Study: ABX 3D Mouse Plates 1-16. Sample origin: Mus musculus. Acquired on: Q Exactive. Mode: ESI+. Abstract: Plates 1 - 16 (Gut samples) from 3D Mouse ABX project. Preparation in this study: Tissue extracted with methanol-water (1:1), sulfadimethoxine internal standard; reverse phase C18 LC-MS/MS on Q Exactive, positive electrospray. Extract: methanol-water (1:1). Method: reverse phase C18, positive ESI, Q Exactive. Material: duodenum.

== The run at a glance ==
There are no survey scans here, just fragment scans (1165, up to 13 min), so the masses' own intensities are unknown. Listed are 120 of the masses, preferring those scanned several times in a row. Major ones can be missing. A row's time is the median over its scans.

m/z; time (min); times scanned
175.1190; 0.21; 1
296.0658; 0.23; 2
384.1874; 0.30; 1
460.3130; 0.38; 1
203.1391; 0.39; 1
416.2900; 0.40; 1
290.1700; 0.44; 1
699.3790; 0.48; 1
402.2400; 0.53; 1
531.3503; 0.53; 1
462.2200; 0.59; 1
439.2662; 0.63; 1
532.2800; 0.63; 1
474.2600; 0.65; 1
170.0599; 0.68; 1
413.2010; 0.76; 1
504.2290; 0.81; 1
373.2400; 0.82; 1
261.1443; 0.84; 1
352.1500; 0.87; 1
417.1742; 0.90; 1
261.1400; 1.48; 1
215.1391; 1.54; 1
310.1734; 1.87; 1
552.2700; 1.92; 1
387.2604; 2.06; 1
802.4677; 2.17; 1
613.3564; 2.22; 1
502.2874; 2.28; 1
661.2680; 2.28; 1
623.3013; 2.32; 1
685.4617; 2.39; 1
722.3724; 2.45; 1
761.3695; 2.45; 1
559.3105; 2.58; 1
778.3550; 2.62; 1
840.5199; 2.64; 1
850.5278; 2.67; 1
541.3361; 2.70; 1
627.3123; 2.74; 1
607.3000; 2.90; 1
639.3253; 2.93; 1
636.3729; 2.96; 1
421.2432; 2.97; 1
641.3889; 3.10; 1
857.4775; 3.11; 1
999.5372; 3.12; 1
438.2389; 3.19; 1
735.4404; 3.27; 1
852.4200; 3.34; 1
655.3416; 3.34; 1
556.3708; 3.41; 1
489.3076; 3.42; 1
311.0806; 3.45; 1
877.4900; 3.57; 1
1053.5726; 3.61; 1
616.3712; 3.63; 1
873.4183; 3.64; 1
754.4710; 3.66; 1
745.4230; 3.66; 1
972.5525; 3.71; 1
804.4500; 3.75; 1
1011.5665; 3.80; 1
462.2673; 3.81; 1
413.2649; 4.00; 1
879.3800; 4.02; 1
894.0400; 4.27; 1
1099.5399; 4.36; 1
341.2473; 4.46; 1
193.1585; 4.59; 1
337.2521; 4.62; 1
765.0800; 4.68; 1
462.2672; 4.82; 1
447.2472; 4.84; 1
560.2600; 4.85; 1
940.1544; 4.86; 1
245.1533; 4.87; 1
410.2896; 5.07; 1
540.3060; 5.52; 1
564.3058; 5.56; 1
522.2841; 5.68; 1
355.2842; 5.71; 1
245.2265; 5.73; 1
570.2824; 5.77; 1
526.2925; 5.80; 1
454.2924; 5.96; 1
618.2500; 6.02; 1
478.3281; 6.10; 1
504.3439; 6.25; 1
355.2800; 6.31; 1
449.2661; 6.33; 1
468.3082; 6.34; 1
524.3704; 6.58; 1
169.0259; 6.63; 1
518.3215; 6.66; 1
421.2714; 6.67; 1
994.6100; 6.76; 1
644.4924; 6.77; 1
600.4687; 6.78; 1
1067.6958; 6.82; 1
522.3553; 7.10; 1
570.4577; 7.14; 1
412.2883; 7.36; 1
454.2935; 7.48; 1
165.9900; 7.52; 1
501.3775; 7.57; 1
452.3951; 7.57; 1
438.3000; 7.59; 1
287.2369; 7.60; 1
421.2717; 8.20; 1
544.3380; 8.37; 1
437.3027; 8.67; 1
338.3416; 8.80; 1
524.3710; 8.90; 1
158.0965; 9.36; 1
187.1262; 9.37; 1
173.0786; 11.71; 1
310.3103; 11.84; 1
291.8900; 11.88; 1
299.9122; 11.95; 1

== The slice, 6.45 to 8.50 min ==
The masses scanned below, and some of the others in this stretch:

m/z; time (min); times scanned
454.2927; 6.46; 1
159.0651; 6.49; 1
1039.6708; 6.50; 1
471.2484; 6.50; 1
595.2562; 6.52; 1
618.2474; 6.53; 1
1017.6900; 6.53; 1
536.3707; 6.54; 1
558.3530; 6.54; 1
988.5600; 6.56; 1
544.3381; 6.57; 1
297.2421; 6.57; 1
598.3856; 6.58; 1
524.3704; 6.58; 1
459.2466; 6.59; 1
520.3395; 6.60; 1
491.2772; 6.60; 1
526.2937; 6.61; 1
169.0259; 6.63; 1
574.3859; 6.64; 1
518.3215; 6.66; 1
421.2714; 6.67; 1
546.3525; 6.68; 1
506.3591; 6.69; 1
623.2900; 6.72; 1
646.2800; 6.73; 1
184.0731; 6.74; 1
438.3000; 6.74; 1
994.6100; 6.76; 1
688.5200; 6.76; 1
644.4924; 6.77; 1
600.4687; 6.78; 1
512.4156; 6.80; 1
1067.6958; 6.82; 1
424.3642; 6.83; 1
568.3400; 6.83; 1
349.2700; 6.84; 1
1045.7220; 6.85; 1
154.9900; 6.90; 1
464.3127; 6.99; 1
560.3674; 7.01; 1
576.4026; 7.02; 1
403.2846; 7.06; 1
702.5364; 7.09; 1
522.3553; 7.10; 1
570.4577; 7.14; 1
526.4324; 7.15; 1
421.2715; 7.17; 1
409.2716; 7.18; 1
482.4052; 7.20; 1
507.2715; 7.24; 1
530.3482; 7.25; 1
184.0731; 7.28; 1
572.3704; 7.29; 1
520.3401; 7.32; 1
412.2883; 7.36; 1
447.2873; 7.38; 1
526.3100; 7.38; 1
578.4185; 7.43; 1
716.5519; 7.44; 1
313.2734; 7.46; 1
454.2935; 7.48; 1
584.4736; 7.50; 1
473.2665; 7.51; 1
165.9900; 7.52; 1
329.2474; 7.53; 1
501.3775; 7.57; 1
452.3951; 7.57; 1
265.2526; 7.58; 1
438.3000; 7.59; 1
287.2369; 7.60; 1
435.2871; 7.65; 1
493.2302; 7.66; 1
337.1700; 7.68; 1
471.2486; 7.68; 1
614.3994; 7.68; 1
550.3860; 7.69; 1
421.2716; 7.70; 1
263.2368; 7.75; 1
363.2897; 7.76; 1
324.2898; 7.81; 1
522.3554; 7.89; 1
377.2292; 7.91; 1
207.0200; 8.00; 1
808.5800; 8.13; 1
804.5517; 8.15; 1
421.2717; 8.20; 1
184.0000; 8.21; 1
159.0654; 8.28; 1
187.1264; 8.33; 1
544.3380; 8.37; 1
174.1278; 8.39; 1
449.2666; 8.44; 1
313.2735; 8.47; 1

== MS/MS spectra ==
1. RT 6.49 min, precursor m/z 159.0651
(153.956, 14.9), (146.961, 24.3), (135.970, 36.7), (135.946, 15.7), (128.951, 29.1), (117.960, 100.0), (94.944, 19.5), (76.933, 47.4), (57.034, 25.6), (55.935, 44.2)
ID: Likely formula C7H10O4 ([M+H]+, ion C7H11O4+). Much of the strong signal is not assigned to this ion.

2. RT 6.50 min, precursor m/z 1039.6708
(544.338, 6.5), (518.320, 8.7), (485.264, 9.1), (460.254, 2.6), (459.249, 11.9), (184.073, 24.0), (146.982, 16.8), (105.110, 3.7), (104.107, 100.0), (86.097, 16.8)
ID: Likely the lipid LPC 18:2 (C26H50NO7P, [2M+H]+). Another ion of the same compound would help confirm this. (p = 0.86).
Peak assignments: m/z 459.249 C25H35N2O6+; m/z 184.073 C5H15NO4P+; m/z 104.107 C5H14NO+; m/z 86.097 C5H12N+

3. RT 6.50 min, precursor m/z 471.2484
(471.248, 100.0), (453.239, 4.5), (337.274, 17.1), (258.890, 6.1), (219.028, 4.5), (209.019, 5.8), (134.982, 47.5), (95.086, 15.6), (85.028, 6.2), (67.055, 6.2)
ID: [M+Na]+ of C22H41O7P; a weak lead is CCCCCC=CCC=CCCCCCCCC(=O)OCC(O)COP(=O)(O)OC or something close to it. (p = 0.52). Class: Glycerophospholipids.
Peak assignments: m/z 471.248 precursor; m/z 453.239 C22H39NaO6P+ (H2O lost); m/z 337.274 C21H37O3+; m/z 209.019 C4H11NaO6P+; m/z 134.982 CH5NaO4P+; m/z 95.086 C7H11+; m/z 85.028 C4H5O2+; m/z 67.055 C5H7+

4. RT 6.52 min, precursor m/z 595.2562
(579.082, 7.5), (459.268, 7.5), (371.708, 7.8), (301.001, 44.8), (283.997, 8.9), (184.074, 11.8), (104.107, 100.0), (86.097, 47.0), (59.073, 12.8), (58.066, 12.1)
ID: Fragments with one fitting formula: 104.107 C5H14NO+, 86.097 C5H12N+, 58.066 C3H8N+. Often a marker: 104.107 (choline); isomers are possible.

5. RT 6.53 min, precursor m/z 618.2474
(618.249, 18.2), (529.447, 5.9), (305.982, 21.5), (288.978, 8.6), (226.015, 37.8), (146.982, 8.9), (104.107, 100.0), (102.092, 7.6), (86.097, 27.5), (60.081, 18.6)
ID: Fragments with one fitting formula: 104.107 C5H14NO+, 102.092 C5H12NO+, 86.097 C5H12N+, 60.081 C3H10N+. Often a marker: 104.107 (choline), 86.097 (leucine or isoleucine immonium); isomers are possible.

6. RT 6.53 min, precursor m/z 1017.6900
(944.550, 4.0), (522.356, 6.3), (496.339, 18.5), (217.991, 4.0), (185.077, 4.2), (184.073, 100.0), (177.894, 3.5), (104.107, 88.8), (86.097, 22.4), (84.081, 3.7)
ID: Fragments with one fitting formula: 104.107 C5H14NO+, 86.097 C5H12N+. Often a marker: 104.107 (choline); isomers are possible.

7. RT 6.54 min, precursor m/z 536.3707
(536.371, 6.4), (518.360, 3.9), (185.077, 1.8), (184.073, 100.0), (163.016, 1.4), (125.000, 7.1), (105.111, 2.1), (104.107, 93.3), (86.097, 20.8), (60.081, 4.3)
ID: Fragments are those of a lysophosphatidylcholine. Mass fits LPC 19:1, C27H54NO7P, as [M+H]+.
Peak assignments: m/z 536.371 precursor; m/z 184.073 C5H15NO4P+; m/z 125.000 C2H6O4P+; m/z 104.107 C5H14NO+; m/z 86.097 C5H12N+; m/z 60.081 C3H10N+

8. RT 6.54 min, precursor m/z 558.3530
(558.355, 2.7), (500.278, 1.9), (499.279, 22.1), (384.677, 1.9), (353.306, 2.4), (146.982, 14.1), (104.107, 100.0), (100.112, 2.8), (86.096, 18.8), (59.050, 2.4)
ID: Appears at about the same time as scan 7, and together they fit one molecule, C27H54NO7P, as [M+H]+ there and [M+Na]+ here. Tentatively the lipid LPC 19:1 (C27H54NO7P, [M+Na]+). (p = 0.51).
Peak assignments: m/z 558.355 precursor; m/z 499.279 C24H45NaO7P+ (C3H9N lost); m/z 146.982 C2H5NaO4P+; m/z 104.107 C5H14NO+; m/z 86.096 C5H12N+

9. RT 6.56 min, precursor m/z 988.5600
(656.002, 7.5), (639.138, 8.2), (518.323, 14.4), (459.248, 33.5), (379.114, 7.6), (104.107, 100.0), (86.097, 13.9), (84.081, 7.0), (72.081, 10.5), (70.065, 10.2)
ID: Fragments with one fitting formula: 104.107 C5H14NO+, 86.097 C5H12N+, 84.081 C5H10N+, 72.081 C4H10N+, 70.065 C4H8N+. Often a marker: 104.107 (choline); isomers are possible.

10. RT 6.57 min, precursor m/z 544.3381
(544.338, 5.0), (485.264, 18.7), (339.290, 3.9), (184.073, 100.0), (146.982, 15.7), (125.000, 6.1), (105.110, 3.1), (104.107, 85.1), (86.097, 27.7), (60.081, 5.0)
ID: Tentatively the lipid LPC 20:4 (C28H50NO7P, [M+H]+). (p = 0.61).
Peak assignments: m/z 544.338 precursor; m/z 184.073 C5H15NO4P+; m/z 125.000 C2H6O4P+; m/z 104.107 C5H14NO+; m/z 86.097 C5H12N+; m/z 60.081 C3H10N+

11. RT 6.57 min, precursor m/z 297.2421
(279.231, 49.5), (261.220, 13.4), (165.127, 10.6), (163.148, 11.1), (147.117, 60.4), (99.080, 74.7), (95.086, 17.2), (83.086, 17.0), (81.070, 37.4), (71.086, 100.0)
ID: Tentatively the lipid FA 18:2;O (C18H32O3, [M+H]+). (p = 0.67).
Peak assignments: m/z 279.231 C18H31O2+ (H2O lost); m/z 261.220 C18H29O+ (2 H2O lost); m/z 165.127 C11H17O+; m/z 163.148 C12H19+; m/z 147.117 C11H15+; m/z 99.080 C6H11O+; m/z 95.086 C7H11+; m/z 83.086 C6H11+; m/z 81.070 C6H9+; m/z 71.086 C5H11+

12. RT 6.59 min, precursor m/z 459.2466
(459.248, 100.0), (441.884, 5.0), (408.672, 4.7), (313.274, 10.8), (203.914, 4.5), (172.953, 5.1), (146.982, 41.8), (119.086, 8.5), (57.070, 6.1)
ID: Ion formula probably C21H41NaO7P+. This scan alone may not settle the call. (p = 0.68).
Peak assignments: m/z 459.248 precursor; m/z 313.274 C19H37O3+; m/z 146.982 C2H5NaO4P+; m/z 119.086 C9H11+; m/z 57.070 C4H9+

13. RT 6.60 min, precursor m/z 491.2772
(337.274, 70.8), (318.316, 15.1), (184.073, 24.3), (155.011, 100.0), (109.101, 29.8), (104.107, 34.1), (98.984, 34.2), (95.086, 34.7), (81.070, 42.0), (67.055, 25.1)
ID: Ion formula probably C24H44O8P+. Another ion of the same compound would help confirm this. (p = 0.55).
Peak assignments: m/z 337.274 C21H37O3+; m/z 155.011 C3H8O5P+; m/z 109.101 C8H13+; m/z 98.984 H4O4P+; m/z 95.086 C7H11+; m/z 81.070 C6H9+; m/z 67.055 C5H7+

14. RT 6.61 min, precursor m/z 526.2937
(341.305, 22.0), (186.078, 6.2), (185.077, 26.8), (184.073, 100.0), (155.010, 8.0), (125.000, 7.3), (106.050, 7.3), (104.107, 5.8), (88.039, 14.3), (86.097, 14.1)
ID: Ion formula probably C27H45NO7P+. (p = 0.89).
Peak assignments: m/z 341.305 C21H41O3+; m/z 184.073 C5H15NO4P+; m/z 155.010 C3H8O5P+; m/z 125.000 C2H6O4P+; m/z 106.050 C3H8NO3+; m/z 104.107 C5H14NO+; m/z 88.039 C3H6NO2+; m/z 86.097 C5H12N+

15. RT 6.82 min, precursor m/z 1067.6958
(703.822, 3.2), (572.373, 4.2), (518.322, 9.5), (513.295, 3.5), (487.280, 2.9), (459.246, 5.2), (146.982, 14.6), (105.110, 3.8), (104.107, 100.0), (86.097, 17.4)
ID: Fragments with one fitting formula: 104.107 C5H14NO+, 86.097 C5H12N+. Often a marker: 104.107 (choline), 86.097 (leucine or isoleucine immonium); isomers are possible.

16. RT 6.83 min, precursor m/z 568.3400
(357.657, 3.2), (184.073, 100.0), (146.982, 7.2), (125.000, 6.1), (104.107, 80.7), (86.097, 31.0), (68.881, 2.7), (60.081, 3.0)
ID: Tentatively the lipid LPC 22:6 (C30H50NO7P, [M+H]+). (p = 0.56).
Peak assignments: m/z 184.073 C5H15NO4P+; m/z 125.000 C2H6O4P+; m/z 104.107 C5H14NO+; m/z 86.097 C5H12N+

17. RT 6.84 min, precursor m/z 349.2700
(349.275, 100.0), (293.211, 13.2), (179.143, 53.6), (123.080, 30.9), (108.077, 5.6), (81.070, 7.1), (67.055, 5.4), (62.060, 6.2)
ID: Fragments with one fitting formula: 123.080 C8H11O+, 81.070 C6H9+, 67.055 C5H7+, 62.060 C2H8NO+. Formula candidates: C17H37N2O5+, score 0.15.

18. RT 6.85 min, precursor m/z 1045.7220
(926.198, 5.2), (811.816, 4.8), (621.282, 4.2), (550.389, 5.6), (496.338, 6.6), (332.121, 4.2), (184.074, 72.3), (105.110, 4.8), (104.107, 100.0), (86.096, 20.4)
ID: Fragments with one fitting formula: 104.107 C5H14NO+, 86.096 C5H12N+. Often a marker: 104.107 (choline); isomers are possible.

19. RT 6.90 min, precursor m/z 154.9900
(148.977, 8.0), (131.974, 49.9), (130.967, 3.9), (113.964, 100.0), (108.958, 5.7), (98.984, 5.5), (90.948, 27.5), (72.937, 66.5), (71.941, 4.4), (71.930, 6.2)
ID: Likely inorganic or metal-containing ion. (p = 0.80)

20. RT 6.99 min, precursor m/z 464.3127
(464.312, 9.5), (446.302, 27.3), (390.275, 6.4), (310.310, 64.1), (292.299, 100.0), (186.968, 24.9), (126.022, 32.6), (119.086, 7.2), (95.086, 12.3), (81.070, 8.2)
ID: Likely the lipid LPE O-18:2 (C23H46NO6P, [M+H]+). This scan alone may not settle the call. (p = 0.78).
Peak assignments: m/z 464.312 precursor; m/z 446.302 C23H45NO5P+ (H2O lost); m/z 310.310 C20H40NO+; m/z 292.299 C20H38N+; m/z 119.086 C9H11+; m/z 95.086 C7H11+; m/z 81.070 C6H9+

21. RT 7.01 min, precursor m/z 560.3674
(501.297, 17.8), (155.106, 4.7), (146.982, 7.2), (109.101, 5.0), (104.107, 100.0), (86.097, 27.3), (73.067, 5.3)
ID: Likely the lipid LPC 19:0 (C27H56NO7P, [M+Na]+). (p = 0.88).
Peak assignments: m/z 501.297 C24H47NaO7P+ (C3H9N lost); m/z 155.106 C9H15O2+; m/z 146.982 C2H5NaO4P+; m/z 109.101 C8H13+; m/z 104.107 C5H14NO+; m/z 86.097 C5H12N+

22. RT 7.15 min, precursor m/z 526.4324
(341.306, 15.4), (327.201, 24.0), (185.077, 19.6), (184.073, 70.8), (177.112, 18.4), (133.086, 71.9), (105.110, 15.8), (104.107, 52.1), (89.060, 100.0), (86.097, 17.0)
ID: Fragments with one fitting formula: 133.086 C6H13O3+, 104.107 C5H14NO+, 89.060 C4H9O2+, 86.097 C5H12N+. Often a marker: 133.086 (polyethylene glycol unit), 104.107 (choline), 89.060 (polyethylene glycol unit); isomers are possible.

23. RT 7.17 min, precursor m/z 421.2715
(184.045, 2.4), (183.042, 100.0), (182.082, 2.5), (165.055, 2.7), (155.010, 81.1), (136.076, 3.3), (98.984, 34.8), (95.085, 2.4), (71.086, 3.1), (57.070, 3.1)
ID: Ion formula probably C21H42O6P+. (p = 0.58).
Peak assignments: m/z 183.042 C5H12O5P+; m/z 155.010 C3H8O5P+; m/z 98.984 H4O4P+

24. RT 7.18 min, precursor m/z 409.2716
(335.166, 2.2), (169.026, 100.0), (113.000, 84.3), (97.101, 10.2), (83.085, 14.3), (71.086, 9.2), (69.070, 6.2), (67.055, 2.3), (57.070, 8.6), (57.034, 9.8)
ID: Likely formula C20H41O6P ([M+H]+, ion C20H42O6P+). (p = 0.89).
Peak assignments: m/z 169.026 C4H10O5P+; m/z 113.000 CH6O4P+; m/z 97.101 C7H13+; m/z 83.085 C6H11+; m/z 71.086 C5H11+; m/z 69.070 C5H9+; m/z 57.070 C4H9+; m/z 57.034 C3H5O+
Structure candidates for C20H41O6P [M+H]+, most likely first: CCCCCCCCCCCCCCCC1OCC(COP(=O)(O)OC)O1 (in silico) (0.19); not listed (0.81)

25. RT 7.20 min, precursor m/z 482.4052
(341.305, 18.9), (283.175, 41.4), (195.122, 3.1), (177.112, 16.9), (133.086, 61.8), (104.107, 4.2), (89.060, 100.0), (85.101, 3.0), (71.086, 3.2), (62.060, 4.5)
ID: Likely formula C25H52O7 ([M+NH4]+, ion C25H56NO7+). (p = 0.87). Class: Organooxygen compounds.
Peak assignments: m/z 283.175 C12H27O7+
Structure candidates for C25H52O7 [M+NH4]+, most likely first: CCCCCCCCCCCCCOCCOCCOCCOCCOCCOCCO (0.27); CCCCCCCCCCCC(C)OCCOCCOCCOCCOCCOCCO (in silico) (0.08); not listed (0.65)

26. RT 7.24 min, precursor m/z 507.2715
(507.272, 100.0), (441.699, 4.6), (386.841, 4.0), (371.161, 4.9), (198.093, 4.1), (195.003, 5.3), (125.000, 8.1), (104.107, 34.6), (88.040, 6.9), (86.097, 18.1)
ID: Fragments with one fitting formula: 104.107 C5H14NO+, 88.040 C3H6NO2+, 86.097 C5H12N+. Often a marker: 104.107 (choline), 86.097 (leucine or isoleucine immonium); isomers are possible.

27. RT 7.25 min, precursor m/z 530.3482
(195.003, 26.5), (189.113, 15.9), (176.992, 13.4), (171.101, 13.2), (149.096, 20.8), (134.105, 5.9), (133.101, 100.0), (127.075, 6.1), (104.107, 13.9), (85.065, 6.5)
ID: Ion formula probably C31H48NO6+. (p = 0.64).
Peak assignments: m/z 189.113 C9H17O4+; m/z 171.101 C9H15O3+; m/z 149.096 C10H13O+; m/z 133.101 C10H13+; m/z 127.075 C7H11O2+; m/z 85.065 C5H9O+

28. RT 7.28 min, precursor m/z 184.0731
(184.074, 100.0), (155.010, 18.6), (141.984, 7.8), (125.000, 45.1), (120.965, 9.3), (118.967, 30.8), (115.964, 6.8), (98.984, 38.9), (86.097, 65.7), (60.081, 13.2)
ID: [M]+ of C5H15NO4P, probably Phosphocholine, C[N+](C)(C)CCOP(=O)([O-])O. (p = 0.88). Class: Organonitrogen compounds.
Peak assignments: m/z 184.074 precursor; m/z 125.000 C2H6O4P+ (C3H9N lost); m/z 98.984 H4O4P+ (C5H11N lost); m/z 86.097 C5H12N+ (H3PO4 lost); m/z 60.081 C3H10N+ protonated trimethylamine
Structure candidates for C5H14NO4P [M]+, most likely first: Phosphocholine, C[N+](C)(C)CCOP(=O)([O-])O (0.88); not listed (0.12)

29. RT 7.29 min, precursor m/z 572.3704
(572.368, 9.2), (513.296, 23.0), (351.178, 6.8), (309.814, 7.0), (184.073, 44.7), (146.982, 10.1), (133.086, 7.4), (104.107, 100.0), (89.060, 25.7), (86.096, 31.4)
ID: Composition C30H55NO7P+; not identified further. (p = 0.94). Class: Glycerophospholipids. This scan alone may not settle the call.
Peak assignments: m/z 572.368 precursor; m/z 513.296 C27H46O7P+ (C3H9N lost); m/z 184.073 C5H15NO4P+; m/z 104.107 C5H14NO+; m/z 86.096 C5H12N+

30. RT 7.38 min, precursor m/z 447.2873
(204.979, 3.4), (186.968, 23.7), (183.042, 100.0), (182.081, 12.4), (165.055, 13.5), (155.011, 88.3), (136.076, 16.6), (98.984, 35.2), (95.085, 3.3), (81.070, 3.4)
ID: Ion formula probably C23H44O6P+. Another ion of the same compound would help confirm this. (p = 0.58).
Peak assignments: m/z 183.042 C5H12O5P+; m/z 165.055 C9H9O3+; m/z 155.011 C3H8O5P+; m/z 98.984 H4O4P+

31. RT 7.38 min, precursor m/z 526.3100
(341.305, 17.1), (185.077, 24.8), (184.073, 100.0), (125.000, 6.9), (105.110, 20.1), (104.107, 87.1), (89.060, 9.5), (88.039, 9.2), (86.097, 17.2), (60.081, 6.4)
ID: Fragments with one fitting formula: 104.107 C5H14NO+, 89.060 C4H9O2+, 88.039 C3H6NO2+, 86.097 C5H12N+, 60.081 C3H10N+. Often a marker: 104.107 (choline); isomers are possible.

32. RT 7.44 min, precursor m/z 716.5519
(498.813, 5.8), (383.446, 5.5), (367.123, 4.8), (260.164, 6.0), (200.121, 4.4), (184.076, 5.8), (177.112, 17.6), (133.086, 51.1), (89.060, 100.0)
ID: [M+NH4]+ of C36H74O12; a weak lead is CCCCCCCCCCCCCCOCCOCCOCCOCCOCCOCCOCCOCCOCCOCCOCCO or something close to it. (p = 0.61). Class: Organooxygen compounds.
Peak assignments: m/z 260.164 C16H22NO2+; m/z 184.076 C12H10NO+; m/z 177.112 C8H17O4+; m/z 133.086 C6H13O3+; m/z 89.060 C4H9O2+

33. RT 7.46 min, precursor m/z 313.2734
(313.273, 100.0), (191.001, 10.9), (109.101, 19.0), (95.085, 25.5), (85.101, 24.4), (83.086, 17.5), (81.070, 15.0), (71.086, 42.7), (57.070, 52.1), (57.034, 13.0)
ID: Likely the lipid MG 16:0 (C19H38O4, [M+H-H2O]+). (p = 0.82).
Peak assignments: m/z 313.273 precursor; m/z 109.101 C8H13+; m/z 95.085 C7H11+; m/z 85.101 C6H13+; m/z 83.086 C6H11+; m/z 81.070 C6H9+; m/z 71.086 C5H11+; m/z 57.070 C4H9+; m/z 57.034 C3H5O+

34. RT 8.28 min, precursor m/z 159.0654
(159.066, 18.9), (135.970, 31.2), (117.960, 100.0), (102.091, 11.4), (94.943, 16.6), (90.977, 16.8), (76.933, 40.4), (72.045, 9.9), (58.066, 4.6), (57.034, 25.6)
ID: Likely inorganic or metal-containing ion. This scan alone may not settle the call. (p = 0.78)

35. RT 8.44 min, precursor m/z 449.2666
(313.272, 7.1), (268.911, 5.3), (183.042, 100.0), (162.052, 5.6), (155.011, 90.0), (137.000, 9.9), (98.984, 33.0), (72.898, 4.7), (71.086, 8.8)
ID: Ion formula probably C22H42O7P+. Another ion of the same compound would help confirm this. (p = 0.71).
Peak assignments: m/z 183.042 C5H12O5P+; m/z 155.011 C3H8O5P+; m/z 137.000 C3H6O4P+; m/z 98.984 H4O4P+; m/z 71.086 C5H11+

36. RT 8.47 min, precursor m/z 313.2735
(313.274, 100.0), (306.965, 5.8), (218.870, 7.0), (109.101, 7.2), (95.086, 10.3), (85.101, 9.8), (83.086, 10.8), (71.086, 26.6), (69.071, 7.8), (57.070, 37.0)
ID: Likely the lipid MG 16:0 (C19H38O4, [M+H-H2O]+). (p = 0.81).
Peak assignments: m/z 313.274 precursor; m/z 109.101 C8H13+; m/z 95.086 C7H11+; m/z 85.101 C6H13+; m/z 83.086 C6H11+; m/z 71.086 C5H11+; m/z 69.071 C5H9+; m/z 57.070 C4H9+

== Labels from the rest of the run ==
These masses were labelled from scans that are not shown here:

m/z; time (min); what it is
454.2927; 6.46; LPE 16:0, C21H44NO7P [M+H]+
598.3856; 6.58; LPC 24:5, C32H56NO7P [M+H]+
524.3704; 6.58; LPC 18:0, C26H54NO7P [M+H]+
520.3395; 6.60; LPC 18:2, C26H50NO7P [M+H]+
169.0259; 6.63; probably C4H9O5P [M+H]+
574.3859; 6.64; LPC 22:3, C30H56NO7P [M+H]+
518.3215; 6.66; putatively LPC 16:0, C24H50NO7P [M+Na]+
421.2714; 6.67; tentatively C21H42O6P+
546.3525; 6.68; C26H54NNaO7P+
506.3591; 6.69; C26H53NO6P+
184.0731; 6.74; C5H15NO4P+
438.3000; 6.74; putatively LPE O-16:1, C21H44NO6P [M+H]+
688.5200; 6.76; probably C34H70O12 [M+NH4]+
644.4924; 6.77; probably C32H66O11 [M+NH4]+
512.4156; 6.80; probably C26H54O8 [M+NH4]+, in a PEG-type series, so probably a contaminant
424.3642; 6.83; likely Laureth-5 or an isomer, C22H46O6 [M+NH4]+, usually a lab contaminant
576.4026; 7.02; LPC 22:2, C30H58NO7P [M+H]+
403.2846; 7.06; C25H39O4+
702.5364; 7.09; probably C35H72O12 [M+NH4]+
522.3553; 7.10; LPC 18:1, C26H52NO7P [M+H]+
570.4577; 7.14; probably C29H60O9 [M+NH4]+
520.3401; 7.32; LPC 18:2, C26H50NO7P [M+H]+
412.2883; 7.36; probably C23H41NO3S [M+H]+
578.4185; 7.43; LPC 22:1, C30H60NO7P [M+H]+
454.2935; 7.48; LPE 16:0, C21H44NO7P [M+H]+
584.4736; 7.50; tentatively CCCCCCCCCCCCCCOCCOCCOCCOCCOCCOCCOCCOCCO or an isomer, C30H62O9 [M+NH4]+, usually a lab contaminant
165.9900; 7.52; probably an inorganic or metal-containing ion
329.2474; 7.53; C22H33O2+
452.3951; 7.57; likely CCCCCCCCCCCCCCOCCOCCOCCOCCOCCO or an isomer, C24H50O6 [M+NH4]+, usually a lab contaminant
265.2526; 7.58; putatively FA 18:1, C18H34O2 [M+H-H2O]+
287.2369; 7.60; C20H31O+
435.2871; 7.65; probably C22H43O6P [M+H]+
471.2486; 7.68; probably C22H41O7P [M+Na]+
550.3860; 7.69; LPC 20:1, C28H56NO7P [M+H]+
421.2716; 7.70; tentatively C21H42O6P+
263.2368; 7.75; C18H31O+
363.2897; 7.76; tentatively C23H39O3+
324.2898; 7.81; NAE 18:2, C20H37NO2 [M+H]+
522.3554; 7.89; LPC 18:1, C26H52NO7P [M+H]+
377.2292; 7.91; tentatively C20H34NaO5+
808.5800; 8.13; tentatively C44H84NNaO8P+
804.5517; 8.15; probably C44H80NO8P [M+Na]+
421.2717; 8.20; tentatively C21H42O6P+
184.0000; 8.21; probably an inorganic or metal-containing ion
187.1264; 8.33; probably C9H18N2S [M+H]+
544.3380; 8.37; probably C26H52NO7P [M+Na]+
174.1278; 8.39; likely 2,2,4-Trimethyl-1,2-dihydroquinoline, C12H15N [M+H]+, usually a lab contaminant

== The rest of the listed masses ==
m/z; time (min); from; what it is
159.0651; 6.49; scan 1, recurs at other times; probably C7H10O4 [M+H]+ (the spectrum may be mixed) (perhaps background, or a peak's tail)
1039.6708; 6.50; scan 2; likely LPC 18:2, C26H50NO7P [2M+H]+
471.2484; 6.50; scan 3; tentatively CCCCCC=CCC=CCCCCCCCC(=O)OCC(O)COP(=O)(O)OC or an isomer, C22H41O7P [M+Na]+
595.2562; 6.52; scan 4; unassigned
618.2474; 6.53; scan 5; unassigned
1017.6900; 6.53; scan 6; unassigned
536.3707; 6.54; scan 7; LPC 19:1, C27H54NO7P [M+H]+
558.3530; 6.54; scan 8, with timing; probably [M+Na]+ of the molecule that gives 536.3707 (LPC 19:1)
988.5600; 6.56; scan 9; unassigned
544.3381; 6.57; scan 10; tentatively LPC 20:4, C28H50NO7P [M+H]+
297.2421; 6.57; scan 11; tentatively FA 18:2;O, C18H32O3 [M+H]+
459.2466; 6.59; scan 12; tentatively C21H41NaO7P+
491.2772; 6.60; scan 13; tentatively C24H44O8P+
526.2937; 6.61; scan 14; tentatively C27H45NO7P+
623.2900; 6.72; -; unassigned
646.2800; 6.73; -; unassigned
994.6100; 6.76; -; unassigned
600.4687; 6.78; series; probably an ethoxylated polymer, in a series 44.026 Da apart in neutral mass
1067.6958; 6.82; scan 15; unassigned
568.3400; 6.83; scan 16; tentatively LPC 22:6, C30H50NO7P [M+H]+
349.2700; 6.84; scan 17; unassigned
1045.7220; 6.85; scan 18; unassigned
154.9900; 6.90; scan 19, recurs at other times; probably an inorganic or metal-containing ion (perhaps background, or a peak's tail)
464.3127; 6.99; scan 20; likely LPE O-18:2, C23H46NO6P [M+H]+
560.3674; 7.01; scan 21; likely LPC 19:0, C27H56NO7P [M+Na]+
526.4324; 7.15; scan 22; unassigned
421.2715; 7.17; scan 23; tentatively C21H42O6P+
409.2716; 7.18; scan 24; probably C20H41O6P [M+H]+
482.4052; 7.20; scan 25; probably C25H52O7 [M+NH4]+
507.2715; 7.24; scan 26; unassigned
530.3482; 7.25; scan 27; tentatively C31H48NO6+
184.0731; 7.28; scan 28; likely Phosphocholine, C5H15NO4P [M]+
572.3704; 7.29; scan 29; probably C30H55NO7P+
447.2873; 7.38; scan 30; tentatively C23H44O6P+
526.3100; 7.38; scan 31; unassigned
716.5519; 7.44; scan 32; tentatively CCCCCCCCCCCCCCOCCOCCOCCOCCOCCOCCOCCOCCOCCOCCOCCO or an isomer, C36H74O12 [M+NH4]+, usually a lab contaminant
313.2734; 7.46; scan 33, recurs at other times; likely MG 16:0, C19H38O4 [M+H-H2O]+ (perhaps background, or a peak's tail)
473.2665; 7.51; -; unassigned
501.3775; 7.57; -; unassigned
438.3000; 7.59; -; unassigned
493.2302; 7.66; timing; probably [M+2Na-H]+ of the molecule that gives 471.2486 (C22H41O7P)
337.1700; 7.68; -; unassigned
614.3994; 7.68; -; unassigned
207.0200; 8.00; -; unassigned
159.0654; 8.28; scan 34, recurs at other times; probably an inorganic or metal-containing ion (perhaps background, or a peak's tail)
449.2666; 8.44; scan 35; tentatively C22H42O7P+
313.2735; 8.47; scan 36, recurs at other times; likely MG 16:0, C19H38O4 [M+H-H2O]+ (perhaps background, or a peak's tail)

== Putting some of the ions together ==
- At 6.54 min, 2 masses probably come from one molecule, LPC 19:1 (C27H54NO7P): 536.3707 [M+H]+ and 558.3530 [M+Na]+.
- At 7.68 min, 2 masses probably come from one molecule, C22H41O7P: 471.2486 [M+Na]+ and 493.2302 [M+2Na-H]+.